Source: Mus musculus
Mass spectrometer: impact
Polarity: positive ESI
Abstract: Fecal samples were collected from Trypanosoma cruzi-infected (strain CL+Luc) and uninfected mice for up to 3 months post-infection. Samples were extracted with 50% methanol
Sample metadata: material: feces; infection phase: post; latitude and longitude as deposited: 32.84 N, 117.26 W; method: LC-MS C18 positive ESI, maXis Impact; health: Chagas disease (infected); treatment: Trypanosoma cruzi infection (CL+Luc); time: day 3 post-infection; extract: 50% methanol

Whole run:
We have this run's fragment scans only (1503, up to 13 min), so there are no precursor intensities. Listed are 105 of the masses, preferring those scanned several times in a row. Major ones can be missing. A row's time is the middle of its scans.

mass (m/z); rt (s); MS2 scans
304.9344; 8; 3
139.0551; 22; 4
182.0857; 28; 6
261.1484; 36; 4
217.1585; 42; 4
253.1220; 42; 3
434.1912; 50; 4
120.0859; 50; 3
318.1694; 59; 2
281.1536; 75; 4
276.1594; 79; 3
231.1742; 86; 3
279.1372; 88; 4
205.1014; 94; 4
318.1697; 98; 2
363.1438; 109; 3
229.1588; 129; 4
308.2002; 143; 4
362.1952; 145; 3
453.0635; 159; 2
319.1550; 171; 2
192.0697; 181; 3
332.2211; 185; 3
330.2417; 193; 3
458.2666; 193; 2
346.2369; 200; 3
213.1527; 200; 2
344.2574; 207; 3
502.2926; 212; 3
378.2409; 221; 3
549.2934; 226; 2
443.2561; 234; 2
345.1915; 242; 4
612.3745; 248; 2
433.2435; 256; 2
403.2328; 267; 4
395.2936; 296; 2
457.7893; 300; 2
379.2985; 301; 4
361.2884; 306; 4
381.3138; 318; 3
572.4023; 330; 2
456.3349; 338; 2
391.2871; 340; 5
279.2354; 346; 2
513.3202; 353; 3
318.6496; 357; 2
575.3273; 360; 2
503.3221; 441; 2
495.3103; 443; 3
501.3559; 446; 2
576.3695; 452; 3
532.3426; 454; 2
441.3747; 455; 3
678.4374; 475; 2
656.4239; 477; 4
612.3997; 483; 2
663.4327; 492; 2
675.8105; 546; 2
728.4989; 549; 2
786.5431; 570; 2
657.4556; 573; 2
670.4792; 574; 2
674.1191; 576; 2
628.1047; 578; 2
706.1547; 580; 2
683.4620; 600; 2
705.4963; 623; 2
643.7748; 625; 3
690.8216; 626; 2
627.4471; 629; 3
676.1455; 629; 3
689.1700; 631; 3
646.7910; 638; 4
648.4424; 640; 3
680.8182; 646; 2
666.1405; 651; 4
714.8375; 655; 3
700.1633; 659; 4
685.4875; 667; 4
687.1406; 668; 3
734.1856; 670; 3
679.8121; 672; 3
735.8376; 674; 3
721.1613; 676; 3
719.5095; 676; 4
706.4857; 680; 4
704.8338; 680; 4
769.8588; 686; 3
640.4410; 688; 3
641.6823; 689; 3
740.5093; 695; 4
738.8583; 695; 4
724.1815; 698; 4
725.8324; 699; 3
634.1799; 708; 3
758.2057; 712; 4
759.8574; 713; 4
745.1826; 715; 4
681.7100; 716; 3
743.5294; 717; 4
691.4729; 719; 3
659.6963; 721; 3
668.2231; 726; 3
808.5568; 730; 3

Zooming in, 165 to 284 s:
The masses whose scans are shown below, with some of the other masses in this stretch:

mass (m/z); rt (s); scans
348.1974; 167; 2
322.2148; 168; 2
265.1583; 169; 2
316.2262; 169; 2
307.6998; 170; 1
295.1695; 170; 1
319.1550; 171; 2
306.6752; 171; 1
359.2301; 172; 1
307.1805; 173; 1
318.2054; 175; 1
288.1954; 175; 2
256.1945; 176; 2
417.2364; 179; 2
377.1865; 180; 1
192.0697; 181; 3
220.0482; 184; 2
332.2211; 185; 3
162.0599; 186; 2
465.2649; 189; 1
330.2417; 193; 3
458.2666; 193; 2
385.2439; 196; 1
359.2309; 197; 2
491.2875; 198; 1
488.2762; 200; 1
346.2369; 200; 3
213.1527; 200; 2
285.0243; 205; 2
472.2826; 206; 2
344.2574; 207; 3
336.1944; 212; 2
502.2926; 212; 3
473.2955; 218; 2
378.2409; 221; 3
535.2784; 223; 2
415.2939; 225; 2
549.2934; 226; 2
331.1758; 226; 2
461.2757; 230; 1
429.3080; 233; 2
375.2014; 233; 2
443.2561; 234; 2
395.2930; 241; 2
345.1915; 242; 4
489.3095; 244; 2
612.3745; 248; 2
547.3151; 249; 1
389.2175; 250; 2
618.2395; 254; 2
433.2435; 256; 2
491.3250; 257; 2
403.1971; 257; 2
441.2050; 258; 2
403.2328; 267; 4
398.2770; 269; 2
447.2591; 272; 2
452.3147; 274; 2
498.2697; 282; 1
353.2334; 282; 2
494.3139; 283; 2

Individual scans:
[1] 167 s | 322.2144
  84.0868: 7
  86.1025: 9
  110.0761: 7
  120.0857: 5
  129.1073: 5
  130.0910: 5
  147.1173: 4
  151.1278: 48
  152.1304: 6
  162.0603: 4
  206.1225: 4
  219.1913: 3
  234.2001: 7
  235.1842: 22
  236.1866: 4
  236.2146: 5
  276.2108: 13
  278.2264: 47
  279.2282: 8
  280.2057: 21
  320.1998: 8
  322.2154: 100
Mass differences fit C2H2O to 280.2057, CO2 to 278.2264, CH2O2 to 276.2108, C3H2O3 to 236.2146.

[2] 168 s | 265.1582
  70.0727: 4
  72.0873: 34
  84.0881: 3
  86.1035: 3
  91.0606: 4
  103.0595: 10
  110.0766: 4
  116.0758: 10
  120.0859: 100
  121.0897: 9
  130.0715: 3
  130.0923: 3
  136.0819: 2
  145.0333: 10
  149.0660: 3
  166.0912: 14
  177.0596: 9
Likely formula C14H20N2O3 ([M+H]+, ion C14H21N2O3+). Some main peaks are unassigned, so the spectrum may be mixed.

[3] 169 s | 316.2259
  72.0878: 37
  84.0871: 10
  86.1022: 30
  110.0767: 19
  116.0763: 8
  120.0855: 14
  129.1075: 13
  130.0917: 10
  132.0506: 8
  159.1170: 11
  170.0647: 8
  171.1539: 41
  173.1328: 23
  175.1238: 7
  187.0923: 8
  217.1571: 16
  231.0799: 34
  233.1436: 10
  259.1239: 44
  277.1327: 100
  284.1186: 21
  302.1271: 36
Tentative composition C15H30N3O4+. A better scan would help confirm this. Some main peaks are unassigned, so the spectrum may be mixed.

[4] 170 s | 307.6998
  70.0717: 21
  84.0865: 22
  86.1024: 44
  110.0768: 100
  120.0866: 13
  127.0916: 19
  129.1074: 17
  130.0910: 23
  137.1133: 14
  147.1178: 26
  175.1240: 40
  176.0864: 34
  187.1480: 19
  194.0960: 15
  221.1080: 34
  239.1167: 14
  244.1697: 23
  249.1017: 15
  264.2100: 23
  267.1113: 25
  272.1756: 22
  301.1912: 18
No confident match or formula.

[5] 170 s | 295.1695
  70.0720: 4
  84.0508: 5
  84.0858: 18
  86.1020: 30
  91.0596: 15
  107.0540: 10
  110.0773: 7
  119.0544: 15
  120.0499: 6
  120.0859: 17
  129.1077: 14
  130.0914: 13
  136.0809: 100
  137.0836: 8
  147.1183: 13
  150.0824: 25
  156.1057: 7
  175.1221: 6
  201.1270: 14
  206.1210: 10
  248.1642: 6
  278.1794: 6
Tentative composition C15H23N2O4+. A better scan would help confirm this. Some main peaks are unassigned, so the spectrum may be mixed.

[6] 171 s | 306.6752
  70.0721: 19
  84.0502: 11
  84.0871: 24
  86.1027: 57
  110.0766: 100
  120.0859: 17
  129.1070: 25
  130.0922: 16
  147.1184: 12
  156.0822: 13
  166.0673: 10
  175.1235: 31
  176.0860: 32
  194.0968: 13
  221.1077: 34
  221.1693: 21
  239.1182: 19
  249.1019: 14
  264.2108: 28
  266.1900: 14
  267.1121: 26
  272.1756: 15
Unassigned.

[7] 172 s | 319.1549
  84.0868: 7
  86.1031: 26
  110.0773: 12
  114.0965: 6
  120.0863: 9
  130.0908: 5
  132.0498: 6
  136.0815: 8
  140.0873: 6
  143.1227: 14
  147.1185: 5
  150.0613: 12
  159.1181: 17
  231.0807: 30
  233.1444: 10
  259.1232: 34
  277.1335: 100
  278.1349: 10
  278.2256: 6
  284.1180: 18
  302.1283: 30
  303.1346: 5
Tentative composition C14H19N6O3+. A better scan would help confirm this. (p = 0.72).
Fragment ions: 302.1283 C14H16N5O3+; 284.1180 C14H14N5O2+; 277.1335 C13H17N4O3+

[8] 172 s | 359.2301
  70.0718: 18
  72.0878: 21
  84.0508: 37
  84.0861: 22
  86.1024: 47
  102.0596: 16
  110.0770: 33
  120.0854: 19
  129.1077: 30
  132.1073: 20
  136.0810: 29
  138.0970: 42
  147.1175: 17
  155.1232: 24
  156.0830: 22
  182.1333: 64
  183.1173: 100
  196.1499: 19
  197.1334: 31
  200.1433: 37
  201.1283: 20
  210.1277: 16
Tentatively Gln-Val-Leu, CC(C)CC(NC(=O)C(NC(=O)C(N)CCC(N)=O)C(C)C)C(=O)O or a related isomer (C16H30N4O5, [M+H]+). Some main peaks are unassigned, so the spectrum may be mixed.

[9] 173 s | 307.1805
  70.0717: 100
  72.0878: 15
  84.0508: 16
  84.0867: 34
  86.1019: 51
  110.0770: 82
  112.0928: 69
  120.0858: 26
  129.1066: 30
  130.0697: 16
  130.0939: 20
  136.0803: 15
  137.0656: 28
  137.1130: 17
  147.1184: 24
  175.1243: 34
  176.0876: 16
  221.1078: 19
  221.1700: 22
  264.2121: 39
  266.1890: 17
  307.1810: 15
Low-mass fragments fit 147.1184 C11H15+.

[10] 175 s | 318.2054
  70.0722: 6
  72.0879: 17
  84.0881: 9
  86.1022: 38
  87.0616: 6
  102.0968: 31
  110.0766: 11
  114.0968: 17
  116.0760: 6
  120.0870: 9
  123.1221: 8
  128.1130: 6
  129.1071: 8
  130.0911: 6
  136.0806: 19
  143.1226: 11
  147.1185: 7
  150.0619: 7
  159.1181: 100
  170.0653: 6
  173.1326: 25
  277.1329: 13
Ion formula C14H28N3O5+; adduct and structure open. A better scan would help confirm this. Some main peaks are unassigned, so the spectrum may be mixed.

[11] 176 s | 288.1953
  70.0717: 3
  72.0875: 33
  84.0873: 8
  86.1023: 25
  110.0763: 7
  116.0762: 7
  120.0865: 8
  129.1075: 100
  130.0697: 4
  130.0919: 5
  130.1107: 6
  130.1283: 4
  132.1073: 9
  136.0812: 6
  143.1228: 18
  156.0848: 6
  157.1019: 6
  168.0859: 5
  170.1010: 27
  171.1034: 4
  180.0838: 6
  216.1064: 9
Likely formula C13H25N3O4 ([M+H]+, ion C13H26N3O4+). Some main peaks are unassigned, so the spectrum may be mixed.

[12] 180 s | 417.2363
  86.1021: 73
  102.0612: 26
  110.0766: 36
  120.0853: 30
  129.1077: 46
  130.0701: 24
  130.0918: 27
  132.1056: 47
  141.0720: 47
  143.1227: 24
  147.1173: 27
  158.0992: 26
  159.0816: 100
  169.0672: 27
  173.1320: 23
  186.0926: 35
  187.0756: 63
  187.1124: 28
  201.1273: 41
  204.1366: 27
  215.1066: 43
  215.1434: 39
No annotation.

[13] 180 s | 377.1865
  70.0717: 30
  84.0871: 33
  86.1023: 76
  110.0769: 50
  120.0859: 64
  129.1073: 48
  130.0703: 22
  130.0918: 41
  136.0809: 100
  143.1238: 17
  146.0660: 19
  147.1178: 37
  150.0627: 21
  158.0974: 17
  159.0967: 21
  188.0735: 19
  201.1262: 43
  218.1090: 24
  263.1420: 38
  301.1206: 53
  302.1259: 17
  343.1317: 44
Tentative composition C18H25N4O5+. A better scan would help confirm this. Some main peaks are unassigned, so the spectrum may be mixed.

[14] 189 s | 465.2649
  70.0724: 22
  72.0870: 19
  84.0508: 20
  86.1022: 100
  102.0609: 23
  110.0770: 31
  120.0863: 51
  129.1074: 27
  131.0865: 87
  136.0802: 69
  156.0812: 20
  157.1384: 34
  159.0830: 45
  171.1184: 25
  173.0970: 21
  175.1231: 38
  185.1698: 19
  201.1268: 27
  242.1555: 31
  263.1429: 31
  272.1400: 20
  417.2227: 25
Low-mass fragments fit 171.1184 C13H15+, 131.0865 C10H11+.

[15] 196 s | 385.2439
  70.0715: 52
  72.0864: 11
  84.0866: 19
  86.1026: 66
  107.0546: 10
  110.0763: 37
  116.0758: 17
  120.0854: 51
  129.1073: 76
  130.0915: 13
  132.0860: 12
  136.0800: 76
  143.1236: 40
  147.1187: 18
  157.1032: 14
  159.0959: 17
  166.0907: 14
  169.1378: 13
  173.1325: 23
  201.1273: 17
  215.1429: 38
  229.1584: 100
Likely formula C18H32N4O5 ([M+H]+, ion C18H33N4O5+). Some main peaks are unassigned, so the spectrum may be mixed.

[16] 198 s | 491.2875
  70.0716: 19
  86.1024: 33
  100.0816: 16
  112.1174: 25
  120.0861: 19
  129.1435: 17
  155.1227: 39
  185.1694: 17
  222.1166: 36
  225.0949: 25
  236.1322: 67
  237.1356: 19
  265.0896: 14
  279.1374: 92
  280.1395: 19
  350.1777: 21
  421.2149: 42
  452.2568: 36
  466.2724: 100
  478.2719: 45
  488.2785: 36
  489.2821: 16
Ion formula C25H39N4O6+; adduct and structure open. A better scan would help confirm this. Some main peaks are unassigned, so the spectrum may be mixed.

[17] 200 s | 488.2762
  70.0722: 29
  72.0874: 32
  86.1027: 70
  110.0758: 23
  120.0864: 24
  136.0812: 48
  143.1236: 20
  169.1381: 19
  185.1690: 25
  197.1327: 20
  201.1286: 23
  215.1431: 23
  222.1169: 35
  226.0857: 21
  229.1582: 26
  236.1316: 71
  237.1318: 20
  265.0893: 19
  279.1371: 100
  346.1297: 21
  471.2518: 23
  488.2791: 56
Tentative composition C26H38N3O6+. (p = 0.87). Class: Phenols. A better scan would help confirm this.
Fragment ions: 488.2791 C26H38N3O6+ precursor; 471.2518 C26H35N2O6+; 346.1297 C18H20NO6+; 265.0893 C17H13O3+; 201.1286 C14H17O+; 197.1327 C15H17+

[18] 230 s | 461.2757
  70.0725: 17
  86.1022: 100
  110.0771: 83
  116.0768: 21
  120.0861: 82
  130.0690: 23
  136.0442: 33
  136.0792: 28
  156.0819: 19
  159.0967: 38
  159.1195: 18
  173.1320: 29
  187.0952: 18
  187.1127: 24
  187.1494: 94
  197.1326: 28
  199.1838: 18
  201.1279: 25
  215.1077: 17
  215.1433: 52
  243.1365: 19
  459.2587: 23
Low-mass fragments fit 156.0819 C11H10N+.

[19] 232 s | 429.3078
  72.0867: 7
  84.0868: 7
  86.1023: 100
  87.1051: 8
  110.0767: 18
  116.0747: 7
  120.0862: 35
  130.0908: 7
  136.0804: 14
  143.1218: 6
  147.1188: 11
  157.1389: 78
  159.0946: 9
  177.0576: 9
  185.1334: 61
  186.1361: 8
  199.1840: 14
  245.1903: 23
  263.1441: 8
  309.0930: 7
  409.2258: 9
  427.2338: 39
Likely formula C21H40N4O5 ([M+H]+, ion C21H41N4O5+). Some main peaks are unassigned, so the spectrum may be mixed.

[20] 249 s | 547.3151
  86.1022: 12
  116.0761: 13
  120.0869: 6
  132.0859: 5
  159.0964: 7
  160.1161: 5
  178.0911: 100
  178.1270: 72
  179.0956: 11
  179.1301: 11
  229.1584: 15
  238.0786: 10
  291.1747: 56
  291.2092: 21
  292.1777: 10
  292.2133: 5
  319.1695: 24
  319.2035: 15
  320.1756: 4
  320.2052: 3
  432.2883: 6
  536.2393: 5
Tentative composition C28H43N4O7+.

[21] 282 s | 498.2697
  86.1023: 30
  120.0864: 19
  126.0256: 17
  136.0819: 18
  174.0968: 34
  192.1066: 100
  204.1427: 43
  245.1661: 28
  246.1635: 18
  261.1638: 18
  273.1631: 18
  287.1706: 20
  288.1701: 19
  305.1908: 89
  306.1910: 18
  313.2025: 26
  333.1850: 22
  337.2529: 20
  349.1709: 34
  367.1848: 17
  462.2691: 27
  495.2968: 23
Tentative composition C21H36N7O7+. This spectrum alone may not be enough to confirm it. (p = 0.66).
Fragment ions: 245.1661 C15H21N2O+

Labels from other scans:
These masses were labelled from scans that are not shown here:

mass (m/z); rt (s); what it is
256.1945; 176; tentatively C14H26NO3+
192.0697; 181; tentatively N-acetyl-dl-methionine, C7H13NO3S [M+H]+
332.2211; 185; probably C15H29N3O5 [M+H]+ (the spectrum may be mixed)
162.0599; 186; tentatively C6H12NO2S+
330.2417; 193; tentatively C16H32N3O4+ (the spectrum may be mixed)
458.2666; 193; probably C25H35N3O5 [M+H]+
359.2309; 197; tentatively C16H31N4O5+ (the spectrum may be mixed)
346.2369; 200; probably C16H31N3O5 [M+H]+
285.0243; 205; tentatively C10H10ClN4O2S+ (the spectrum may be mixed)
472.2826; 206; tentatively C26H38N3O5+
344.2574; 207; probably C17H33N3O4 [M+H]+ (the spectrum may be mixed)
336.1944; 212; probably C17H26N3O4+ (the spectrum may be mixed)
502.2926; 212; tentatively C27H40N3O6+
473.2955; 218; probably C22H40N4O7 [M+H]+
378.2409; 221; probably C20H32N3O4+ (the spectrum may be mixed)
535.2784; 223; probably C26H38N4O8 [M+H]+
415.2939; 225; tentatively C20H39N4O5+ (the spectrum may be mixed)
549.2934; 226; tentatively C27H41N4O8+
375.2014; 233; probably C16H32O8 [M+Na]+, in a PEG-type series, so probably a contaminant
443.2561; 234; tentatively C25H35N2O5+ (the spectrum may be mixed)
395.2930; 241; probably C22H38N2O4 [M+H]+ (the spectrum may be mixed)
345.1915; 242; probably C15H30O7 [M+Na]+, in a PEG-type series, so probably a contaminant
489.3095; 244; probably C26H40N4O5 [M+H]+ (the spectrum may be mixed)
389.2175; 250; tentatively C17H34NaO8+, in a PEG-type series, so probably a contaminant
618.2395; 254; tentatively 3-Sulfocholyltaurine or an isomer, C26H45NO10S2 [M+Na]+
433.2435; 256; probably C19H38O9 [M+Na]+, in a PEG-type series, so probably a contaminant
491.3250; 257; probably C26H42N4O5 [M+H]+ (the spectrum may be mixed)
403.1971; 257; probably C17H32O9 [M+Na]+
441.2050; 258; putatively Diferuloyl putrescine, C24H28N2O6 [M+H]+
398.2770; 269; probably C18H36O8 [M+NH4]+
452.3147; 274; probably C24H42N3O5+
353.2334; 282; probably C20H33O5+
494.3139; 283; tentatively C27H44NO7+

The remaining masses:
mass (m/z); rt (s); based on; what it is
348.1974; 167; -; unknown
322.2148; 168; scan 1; unknown
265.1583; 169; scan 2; probably C14H20N2O3 [M+H]+ (the spectrum may be mixed)
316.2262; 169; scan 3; tentatively C15H30N3O4+ (the spectrum may be mixed)
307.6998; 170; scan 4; unknown
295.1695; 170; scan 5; tentatively C15H23N2O4+ (the spectrum may be mixed)
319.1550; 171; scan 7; tentatively C14H19N6O3+
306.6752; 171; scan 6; unknown
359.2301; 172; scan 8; tentatively Gln-Val-Leu or an isomer, C16H30N4O5 [M+H]+ (the spectrum may be mixed)
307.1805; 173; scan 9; unknown
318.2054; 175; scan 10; probably C14H28N3O5+ (the spectrum may be mixed)
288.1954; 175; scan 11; probably C13H25N3O4 [M+H]+ (the spectrum may be mixed)
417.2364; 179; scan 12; unknown
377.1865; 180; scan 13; tentatively C18H25N4O5+ (the spectrum may be mixed)
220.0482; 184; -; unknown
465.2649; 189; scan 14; unknown
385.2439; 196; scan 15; probably C18H32N4O5 [M+H]+ (the spectrum may be mixed)
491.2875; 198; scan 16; probably C25H39N4O6+ (the spectrum may be mixed)
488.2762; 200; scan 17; tentatively C26H38N3O6+
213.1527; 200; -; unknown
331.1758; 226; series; probably an ethoxylated polymer, one of a series with steps of C2H4O
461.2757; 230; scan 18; unknown
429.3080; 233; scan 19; probably C21H40N4O5 [M+H]+ (the spectrum may be mixed)
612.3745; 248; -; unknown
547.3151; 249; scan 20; tentatively C28H43N4O7+
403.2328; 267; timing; probably [M+Na]+ of the molecule that gives 398.2770 (C18H36O8)
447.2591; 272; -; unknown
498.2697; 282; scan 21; tentatively C21H36N7O7+

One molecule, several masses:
- At 269 s, 2 masses probably come from one molecule, C18H36O8: 398.2770 [M+NH4]+ and 403.2328 [M+Na]+.